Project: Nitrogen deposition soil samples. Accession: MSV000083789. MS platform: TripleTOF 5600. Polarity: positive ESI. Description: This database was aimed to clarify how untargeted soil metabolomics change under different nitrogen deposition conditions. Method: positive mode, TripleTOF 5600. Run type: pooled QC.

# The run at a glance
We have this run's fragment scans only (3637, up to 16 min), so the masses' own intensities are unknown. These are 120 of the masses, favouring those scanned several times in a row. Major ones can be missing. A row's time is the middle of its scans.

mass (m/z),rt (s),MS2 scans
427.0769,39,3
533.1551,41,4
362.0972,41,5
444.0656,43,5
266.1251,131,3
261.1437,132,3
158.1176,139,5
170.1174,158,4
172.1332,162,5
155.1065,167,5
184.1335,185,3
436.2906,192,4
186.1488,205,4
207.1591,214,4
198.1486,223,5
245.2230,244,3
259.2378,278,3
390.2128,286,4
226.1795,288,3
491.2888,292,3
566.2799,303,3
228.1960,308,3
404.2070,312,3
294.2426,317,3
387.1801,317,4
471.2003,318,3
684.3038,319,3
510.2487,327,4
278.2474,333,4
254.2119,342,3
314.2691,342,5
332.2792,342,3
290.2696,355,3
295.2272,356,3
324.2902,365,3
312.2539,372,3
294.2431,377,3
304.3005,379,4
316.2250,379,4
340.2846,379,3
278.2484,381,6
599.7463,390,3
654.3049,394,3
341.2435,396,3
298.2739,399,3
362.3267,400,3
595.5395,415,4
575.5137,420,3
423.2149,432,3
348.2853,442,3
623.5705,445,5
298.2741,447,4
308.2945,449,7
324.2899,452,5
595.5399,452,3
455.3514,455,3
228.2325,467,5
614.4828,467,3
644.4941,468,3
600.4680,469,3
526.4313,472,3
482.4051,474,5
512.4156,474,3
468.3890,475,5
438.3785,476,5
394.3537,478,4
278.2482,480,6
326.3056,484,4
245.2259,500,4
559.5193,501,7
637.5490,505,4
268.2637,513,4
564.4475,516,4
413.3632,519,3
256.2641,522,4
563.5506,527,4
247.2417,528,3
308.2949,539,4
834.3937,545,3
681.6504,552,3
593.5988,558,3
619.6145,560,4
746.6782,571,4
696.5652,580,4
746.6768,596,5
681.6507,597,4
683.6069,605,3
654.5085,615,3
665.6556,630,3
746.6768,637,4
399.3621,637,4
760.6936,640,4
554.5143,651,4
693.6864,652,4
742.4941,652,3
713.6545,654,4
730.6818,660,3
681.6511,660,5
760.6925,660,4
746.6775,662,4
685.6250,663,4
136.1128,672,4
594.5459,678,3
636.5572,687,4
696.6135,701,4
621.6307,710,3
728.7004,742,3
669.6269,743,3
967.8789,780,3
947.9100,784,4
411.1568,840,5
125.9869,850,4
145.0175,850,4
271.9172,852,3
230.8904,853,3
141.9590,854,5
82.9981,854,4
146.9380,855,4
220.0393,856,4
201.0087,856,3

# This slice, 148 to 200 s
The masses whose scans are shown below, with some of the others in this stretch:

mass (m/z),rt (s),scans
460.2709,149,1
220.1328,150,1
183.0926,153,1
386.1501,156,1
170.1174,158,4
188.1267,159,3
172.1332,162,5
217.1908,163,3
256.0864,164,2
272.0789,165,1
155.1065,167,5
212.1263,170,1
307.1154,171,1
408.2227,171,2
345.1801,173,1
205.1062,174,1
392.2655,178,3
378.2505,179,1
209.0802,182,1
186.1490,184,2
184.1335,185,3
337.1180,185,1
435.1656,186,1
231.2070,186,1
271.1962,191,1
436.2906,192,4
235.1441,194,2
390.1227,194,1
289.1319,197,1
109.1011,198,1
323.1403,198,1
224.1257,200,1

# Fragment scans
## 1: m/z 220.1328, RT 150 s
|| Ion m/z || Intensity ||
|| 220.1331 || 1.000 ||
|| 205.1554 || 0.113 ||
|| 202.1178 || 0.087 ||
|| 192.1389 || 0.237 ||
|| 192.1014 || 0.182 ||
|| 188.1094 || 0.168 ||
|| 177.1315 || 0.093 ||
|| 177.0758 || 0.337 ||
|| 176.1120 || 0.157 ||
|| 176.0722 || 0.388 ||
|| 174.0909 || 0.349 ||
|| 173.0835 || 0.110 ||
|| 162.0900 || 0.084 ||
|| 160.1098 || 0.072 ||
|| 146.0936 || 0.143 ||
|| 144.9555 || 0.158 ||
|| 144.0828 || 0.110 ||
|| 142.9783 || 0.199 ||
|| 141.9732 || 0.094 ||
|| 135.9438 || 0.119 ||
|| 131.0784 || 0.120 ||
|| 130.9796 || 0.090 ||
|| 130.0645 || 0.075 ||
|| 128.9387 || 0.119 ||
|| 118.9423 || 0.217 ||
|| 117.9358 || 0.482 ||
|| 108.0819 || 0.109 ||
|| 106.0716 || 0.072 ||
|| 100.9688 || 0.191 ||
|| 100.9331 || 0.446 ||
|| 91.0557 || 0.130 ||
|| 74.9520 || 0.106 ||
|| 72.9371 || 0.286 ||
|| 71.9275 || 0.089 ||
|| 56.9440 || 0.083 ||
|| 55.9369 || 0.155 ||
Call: Ion formula probably C13H18NO2+. The call may need more than this one scan. Much of the strong signal is not assigned to this ion.

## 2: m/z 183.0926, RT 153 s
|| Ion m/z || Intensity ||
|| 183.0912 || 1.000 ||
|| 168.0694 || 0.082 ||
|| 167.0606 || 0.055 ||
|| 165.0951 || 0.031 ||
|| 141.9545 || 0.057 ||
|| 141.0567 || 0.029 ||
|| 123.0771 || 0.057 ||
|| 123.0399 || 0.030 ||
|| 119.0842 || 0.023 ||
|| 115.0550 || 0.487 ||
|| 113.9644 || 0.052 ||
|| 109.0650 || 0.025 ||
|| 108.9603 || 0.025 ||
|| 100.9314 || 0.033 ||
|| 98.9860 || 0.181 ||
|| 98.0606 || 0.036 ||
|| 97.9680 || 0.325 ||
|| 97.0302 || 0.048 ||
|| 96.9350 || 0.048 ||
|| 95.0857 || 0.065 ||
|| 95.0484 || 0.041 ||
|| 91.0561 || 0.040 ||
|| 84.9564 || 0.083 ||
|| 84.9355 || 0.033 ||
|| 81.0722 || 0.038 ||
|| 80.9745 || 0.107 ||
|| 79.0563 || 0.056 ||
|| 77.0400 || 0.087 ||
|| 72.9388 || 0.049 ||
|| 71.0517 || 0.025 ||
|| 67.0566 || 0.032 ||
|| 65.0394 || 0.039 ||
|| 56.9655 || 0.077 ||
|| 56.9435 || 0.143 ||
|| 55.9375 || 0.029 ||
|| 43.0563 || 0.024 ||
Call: Ion formula probably C12H11N2+. The call may need more than this one scan.

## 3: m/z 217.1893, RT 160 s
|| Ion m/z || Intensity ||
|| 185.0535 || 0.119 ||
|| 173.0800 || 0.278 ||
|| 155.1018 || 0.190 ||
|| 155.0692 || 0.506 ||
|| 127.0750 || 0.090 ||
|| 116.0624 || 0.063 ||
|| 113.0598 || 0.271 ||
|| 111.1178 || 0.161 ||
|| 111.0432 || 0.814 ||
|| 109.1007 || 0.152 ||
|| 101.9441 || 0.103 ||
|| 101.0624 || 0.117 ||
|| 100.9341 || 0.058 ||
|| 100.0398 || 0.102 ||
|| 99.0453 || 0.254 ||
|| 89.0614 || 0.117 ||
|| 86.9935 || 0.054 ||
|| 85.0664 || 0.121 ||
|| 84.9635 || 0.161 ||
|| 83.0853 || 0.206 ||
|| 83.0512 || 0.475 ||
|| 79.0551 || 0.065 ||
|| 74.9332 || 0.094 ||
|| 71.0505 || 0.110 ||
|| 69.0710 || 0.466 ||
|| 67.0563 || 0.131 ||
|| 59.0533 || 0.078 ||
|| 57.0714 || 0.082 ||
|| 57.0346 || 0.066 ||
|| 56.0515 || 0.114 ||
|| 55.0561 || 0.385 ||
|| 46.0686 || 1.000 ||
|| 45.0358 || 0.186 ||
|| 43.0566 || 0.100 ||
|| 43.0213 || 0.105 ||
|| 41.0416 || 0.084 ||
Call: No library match. No confident formula. Low-mass fragments fit 83.0853 C6H11+.

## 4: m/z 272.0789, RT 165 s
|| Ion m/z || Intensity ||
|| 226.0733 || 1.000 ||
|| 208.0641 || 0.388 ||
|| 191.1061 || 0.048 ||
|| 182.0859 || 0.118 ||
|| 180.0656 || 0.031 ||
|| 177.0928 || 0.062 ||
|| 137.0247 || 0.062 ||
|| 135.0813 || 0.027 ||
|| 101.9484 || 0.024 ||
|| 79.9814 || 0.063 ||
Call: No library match. Ranked ion formulas (unconfirmed): C11H15ClN3O3+, score 0.37; C8H18NO7S+, score 0.17. Precursor loses CH2O2 to 226.0733, CH2O2 + H2O to 208.0641.

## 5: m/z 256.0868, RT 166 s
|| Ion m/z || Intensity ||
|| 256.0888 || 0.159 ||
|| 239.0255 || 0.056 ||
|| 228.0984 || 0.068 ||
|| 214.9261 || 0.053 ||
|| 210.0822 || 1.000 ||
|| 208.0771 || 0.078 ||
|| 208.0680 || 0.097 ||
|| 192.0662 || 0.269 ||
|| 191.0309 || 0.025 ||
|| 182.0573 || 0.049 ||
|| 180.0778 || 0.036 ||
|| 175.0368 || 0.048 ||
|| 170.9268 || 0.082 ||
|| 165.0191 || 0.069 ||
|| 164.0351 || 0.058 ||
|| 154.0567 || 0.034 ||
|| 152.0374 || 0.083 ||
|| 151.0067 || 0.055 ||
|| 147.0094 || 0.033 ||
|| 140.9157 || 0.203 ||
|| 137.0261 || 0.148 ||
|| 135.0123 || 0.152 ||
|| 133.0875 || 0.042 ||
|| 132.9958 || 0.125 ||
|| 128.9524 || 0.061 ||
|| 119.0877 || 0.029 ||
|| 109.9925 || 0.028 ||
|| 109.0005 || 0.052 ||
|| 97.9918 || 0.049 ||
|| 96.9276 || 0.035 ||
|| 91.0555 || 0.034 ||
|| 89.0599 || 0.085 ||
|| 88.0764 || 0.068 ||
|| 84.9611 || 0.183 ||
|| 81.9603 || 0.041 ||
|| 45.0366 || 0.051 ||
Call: Likely calcium adduct ion: CaC10H18NO4+.

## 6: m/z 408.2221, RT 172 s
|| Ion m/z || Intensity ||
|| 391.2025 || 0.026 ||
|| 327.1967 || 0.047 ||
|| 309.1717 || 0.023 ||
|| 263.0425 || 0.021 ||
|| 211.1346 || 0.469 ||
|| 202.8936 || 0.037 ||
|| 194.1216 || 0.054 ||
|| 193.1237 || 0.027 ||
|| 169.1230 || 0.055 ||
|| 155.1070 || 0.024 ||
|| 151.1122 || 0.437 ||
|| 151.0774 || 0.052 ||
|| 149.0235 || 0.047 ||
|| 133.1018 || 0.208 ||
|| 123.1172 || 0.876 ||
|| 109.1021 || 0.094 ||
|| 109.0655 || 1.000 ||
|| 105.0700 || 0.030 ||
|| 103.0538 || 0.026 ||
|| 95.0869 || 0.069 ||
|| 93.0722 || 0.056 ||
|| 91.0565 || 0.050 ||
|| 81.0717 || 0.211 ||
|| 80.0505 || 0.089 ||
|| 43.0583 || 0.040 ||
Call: Likely formula C18H30O9 ([M+NH4]+, ion C18H34NO9+).
Fragment ions:
  m/z 109.0655 C7H9O+
  m/z 109.1021 C8H13+
  m/z 123.1172 C9H15+
  m/z 133.1018 C10H13+
  m/z 149.0235 C8H5O3+
  m/z 151.1122 C10H15O+
  m/z 169.1230 C10H17O2+
  m/z 211.1346 C12H19O3+

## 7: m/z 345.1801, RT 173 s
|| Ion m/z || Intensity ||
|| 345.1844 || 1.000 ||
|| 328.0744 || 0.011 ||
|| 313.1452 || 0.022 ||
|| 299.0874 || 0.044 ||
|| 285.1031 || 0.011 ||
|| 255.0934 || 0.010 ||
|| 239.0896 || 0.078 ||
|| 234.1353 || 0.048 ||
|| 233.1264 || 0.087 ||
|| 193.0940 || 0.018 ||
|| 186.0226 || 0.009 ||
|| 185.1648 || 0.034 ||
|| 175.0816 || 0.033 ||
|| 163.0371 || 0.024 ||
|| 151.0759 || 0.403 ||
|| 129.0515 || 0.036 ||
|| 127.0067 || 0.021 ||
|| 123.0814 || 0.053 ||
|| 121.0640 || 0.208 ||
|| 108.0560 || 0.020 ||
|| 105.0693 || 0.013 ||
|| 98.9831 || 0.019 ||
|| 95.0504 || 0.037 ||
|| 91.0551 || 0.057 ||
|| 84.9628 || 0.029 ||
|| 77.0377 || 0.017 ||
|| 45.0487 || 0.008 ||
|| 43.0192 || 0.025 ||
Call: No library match. No confident formula. Low-mass fragments fit 123.0814 C8H11O+, 95.0504 C6H7O+, 91.0551 C7H7+.

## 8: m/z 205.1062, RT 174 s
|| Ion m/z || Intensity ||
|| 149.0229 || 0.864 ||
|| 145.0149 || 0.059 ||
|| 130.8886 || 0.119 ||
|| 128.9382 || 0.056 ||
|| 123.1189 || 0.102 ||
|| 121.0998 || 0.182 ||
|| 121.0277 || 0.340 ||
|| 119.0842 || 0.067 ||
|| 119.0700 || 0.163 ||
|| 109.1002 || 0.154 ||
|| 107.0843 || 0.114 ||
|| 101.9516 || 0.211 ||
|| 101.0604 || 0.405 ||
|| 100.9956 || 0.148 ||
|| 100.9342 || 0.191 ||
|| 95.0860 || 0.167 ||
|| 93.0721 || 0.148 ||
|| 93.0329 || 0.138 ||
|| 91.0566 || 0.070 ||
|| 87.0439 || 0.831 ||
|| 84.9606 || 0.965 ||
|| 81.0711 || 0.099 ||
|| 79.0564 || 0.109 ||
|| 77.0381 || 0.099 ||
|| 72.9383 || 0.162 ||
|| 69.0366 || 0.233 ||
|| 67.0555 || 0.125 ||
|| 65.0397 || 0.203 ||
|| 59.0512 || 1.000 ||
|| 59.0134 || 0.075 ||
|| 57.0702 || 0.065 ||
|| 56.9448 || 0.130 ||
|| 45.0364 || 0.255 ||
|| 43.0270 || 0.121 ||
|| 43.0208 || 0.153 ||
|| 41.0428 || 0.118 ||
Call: Likely formula C9H16O5 ([M+H]+, ion C9H17O5+). Much of the strong signal is not assigned to this ion.

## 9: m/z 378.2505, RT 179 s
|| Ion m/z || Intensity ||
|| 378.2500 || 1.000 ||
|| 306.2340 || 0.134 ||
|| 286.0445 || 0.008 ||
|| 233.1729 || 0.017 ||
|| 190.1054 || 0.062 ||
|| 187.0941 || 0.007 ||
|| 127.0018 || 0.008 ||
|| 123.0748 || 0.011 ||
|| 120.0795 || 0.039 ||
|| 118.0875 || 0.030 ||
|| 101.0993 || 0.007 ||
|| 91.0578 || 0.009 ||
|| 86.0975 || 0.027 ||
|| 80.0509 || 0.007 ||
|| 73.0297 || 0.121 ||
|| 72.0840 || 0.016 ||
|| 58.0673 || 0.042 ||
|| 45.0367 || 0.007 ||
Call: Ion formula probably C18H36NO7+. A better scan would help confirm this.

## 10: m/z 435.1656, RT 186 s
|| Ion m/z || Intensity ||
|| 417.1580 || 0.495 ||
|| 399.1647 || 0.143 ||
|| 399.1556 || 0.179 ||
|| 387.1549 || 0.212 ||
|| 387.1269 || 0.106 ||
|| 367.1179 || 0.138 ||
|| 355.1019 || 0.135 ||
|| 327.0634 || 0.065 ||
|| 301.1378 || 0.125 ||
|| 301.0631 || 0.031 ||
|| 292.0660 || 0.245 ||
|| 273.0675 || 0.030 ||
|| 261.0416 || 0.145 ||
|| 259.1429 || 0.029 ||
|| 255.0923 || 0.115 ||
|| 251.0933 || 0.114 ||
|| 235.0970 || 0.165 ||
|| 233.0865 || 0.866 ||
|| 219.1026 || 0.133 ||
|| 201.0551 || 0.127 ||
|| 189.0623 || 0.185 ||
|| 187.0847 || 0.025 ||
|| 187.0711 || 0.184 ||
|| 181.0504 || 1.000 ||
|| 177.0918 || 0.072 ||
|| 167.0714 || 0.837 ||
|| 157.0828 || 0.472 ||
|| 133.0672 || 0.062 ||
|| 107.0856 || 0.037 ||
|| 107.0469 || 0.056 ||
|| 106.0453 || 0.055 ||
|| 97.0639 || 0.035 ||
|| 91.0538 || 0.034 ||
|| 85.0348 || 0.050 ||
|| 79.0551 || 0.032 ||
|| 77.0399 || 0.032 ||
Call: Ion formula probably C22H27O9+.
Fragment ions:
  m/z 167.0714 C9H11O3+
  m/z 177.0918 C11H13O2+
  m/z 181.0504 C9H9O4+
  m/z 201.0551 C12H9O3+
  m/z 219.1026 C13H15O3+
  m/z 235.0970 C13H15O4+
  m/z 251.0933 C13H15O5+
  m/z 261.0416 C13H9O6+
  m/z 355.1019 C16H19O9+ loss of C6H8
  m/z 367.1179 C21H19O6+
  m/z 417.1580 C22H25O8+ loss of H2O
Chance of each structure for C22H26O9 [M+H]+:
  Ciwujiatone, COc1cc(C(=O)C2COC(c3cc(OC)c(O)c(OC)c3)C2CO)cc(OC)c1O, p=0.32
  COc1cc(C(c2cc(OC)c(O)c(OC)c2)C2CC(C(=O)O)CO2)cc(OC)c1O, p=0.04
  not listed, p=0.64

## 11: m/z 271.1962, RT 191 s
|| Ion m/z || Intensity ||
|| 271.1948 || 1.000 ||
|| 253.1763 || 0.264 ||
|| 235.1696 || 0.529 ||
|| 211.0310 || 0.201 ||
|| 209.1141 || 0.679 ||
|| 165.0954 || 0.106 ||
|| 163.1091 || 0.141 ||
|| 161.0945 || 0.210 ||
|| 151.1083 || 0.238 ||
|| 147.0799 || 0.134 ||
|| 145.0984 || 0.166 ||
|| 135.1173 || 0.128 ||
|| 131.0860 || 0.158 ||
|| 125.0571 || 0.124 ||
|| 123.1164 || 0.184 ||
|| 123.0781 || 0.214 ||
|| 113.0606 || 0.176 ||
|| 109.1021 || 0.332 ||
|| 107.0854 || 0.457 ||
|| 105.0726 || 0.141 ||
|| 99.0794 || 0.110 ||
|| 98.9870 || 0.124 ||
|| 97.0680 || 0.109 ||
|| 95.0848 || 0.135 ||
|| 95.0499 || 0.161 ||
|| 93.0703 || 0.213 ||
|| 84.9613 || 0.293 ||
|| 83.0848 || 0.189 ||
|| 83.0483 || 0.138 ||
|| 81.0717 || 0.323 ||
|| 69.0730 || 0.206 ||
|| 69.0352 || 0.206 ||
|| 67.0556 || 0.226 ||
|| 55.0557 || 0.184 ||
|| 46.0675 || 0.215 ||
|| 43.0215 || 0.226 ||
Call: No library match. No confident formula. Low-mass fragments fit 109.1021 C8H13+.

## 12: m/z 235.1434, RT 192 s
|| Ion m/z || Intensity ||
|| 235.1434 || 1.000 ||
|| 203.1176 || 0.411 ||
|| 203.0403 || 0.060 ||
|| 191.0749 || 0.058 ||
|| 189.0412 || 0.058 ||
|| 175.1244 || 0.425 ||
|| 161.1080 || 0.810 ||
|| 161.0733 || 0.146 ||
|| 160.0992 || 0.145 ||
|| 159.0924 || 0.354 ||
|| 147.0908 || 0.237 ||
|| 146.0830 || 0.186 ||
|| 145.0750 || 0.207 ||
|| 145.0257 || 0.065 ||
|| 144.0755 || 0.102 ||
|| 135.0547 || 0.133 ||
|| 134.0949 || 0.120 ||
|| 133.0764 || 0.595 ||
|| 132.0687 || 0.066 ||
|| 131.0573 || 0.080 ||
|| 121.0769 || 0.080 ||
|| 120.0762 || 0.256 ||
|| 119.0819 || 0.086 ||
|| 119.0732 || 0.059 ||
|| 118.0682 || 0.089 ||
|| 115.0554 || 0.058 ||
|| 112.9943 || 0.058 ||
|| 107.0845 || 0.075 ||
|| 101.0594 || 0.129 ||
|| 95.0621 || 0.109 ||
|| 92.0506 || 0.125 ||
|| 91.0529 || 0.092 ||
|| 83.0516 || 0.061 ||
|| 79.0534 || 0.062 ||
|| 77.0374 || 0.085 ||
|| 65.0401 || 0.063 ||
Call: [M+H]+ of C13H18N2O2; best candidate, uncertain: Fungerin, COC(=O)C=Cc1ncn(C)c1CC=C(C)C.
Fragment ions:
  m/z 77.0374 C6H5+
  m/z 79.0534 C6H7+
  m/z 92.0506 C6H6N+
  m/z 101.0594 C5H9O2+
  m/z 107.0845 C8H11+
  m/z 115.0554 C9H7+
  m/z 119.0819 C4H11N2O2+
  m/z 133.0764 C8H9N2+
  m/z 135.0547 C7H7N2O+
  m/z 145.0750 C9H9N2+ loss of C4H10O2
  m/z 146.0830 C9H10N2+•
  m/z 147.0908 C9H11N2+ loss of C4H8O2
  m/z 159.0924 C10H11N2+ loss of C3H8O2
  m/z 160.0992 C10H12N2+•
  m/z 161.1080 C10H13N2+ loss of C3H6O2
  m/z 175.1244 C11H15N2+ loss of C2H4O2
  m/z 203.1176 C12H15N2O+ loss of CH4O
  m/z 235.1434 C13H19N2O2+ precursor
Chance of each structure for C13H18N2O2 [M+H]+:
  Fungerin, COC(=O)C=Cc1ncn(C)c1CC=C(C)C, p=0.53
  COC(=O)C1CC(C)=C(C)CC1c1cnc[nH]1, p=0.03
  not listed, p=0.44

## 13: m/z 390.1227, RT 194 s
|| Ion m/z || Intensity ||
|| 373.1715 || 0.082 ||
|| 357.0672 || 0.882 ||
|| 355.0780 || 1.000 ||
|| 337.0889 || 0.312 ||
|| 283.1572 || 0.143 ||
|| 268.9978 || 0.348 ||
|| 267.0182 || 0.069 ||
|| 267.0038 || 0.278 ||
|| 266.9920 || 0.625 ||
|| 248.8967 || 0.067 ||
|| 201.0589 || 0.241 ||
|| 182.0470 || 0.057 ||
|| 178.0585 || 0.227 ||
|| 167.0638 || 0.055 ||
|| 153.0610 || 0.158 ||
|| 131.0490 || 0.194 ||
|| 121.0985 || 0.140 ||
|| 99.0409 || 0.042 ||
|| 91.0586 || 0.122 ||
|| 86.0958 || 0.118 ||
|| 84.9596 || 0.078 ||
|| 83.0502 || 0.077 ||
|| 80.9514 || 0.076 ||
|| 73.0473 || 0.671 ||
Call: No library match. No confident formula. Low-mass fragments fit 86.0958 C5H12N+, 83.0502 C5H7O+.

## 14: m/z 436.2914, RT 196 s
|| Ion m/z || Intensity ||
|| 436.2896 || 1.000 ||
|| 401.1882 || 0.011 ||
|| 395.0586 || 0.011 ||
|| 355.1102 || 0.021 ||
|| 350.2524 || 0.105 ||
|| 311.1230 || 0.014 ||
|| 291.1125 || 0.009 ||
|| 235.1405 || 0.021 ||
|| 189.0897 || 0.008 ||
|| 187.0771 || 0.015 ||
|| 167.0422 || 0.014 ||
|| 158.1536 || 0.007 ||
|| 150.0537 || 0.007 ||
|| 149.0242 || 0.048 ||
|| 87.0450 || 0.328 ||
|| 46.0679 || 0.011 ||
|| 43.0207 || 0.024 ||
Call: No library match. Ranked ion formulas (unconfirmed): C21H42NO8+, score 0.33. Low-mass fragments fit 87.0450 C4H7O2+.

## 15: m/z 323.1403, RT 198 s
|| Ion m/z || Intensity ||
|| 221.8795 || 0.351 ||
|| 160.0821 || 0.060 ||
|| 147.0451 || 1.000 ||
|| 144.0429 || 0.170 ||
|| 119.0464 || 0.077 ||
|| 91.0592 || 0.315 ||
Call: [M+H]+ of C19H18N2O3; best candidate, uncertain: N-(p-Coumaroyl) serotonin, O=C(C=Cc1ccc(O)cc1)NCCc1c[nH]c2ccc(O)cc12. Likely class: Indoles and derivatives.
Fragment ions:
  m/z 119.0464 C3H7N2O3+
  m/z 147.0451 C9H7O2+
Chance of each structure for C19H18N2O3 [M+H]+:
  N-(p-Coumaroyl) serotonin, O=C(C=Cc1ccc(O)cc1)NCCc1c[nH]c2ccc(O)cc12, p=0.69
  O=C(C=Cc1ccc(O)cc1)NCCc1c[nH]c2cc(O)ccc12, p=0.04
  not listed, p=0.27

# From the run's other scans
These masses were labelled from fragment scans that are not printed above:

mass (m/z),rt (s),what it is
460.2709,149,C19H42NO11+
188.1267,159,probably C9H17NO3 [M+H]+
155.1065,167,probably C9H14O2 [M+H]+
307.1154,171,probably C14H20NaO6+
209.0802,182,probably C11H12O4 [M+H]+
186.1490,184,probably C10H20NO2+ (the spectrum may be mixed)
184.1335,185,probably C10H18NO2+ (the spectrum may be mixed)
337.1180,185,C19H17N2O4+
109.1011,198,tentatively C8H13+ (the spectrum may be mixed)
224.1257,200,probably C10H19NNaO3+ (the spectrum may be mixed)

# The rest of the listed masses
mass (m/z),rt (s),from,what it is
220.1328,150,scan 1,tentatively C13H18NO2+ (the spectrum may be mixed)
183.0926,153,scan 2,tentatively C12H11N2+
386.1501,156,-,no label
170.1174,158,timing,probably [M+H-H2O]+ of the molecule that gives 188.1267 (C9H17NO3)
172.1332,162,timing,probably [M+NH4]+ of the molecule that gives 155.1065 (C9H14O2)
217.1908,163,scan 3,no label
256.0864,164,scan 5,probably a calcium adduct ion
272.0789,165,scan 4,no label
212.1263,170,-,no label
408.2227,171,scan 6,probably C18H30O9 [M+NH4]+
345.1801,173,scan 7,no label
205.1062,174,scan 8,probably C9H16O5 [M+H]+ (the spectrum may be mixed)
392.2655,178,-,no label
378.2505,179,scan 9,tentatively C18H36NO7+
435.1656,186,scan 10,tentatively C22H27O9+
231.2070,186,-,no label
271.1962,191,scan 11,no label
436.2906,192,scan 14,no label
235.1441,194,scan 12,"tentatively Fungerin, C13H18N2O2 [M+H]+"
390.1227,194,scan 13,no label
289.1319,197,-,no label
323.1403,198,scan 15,"tentatively N-(p-Coumaroyl) serotonin, C19H18N2O3 [M+H]+"

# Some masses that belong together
- At 159 s, 2 masses probably come from one molecule, C9H17NO3: 188.1267 [M+H]+ and 170.1174 [M+H-H2O]+.
- At 167 s, 2 masses probably come from one molecule, C9H14O2: 155.1065 [M+H]+ and 172.1332 [M+NH4]+.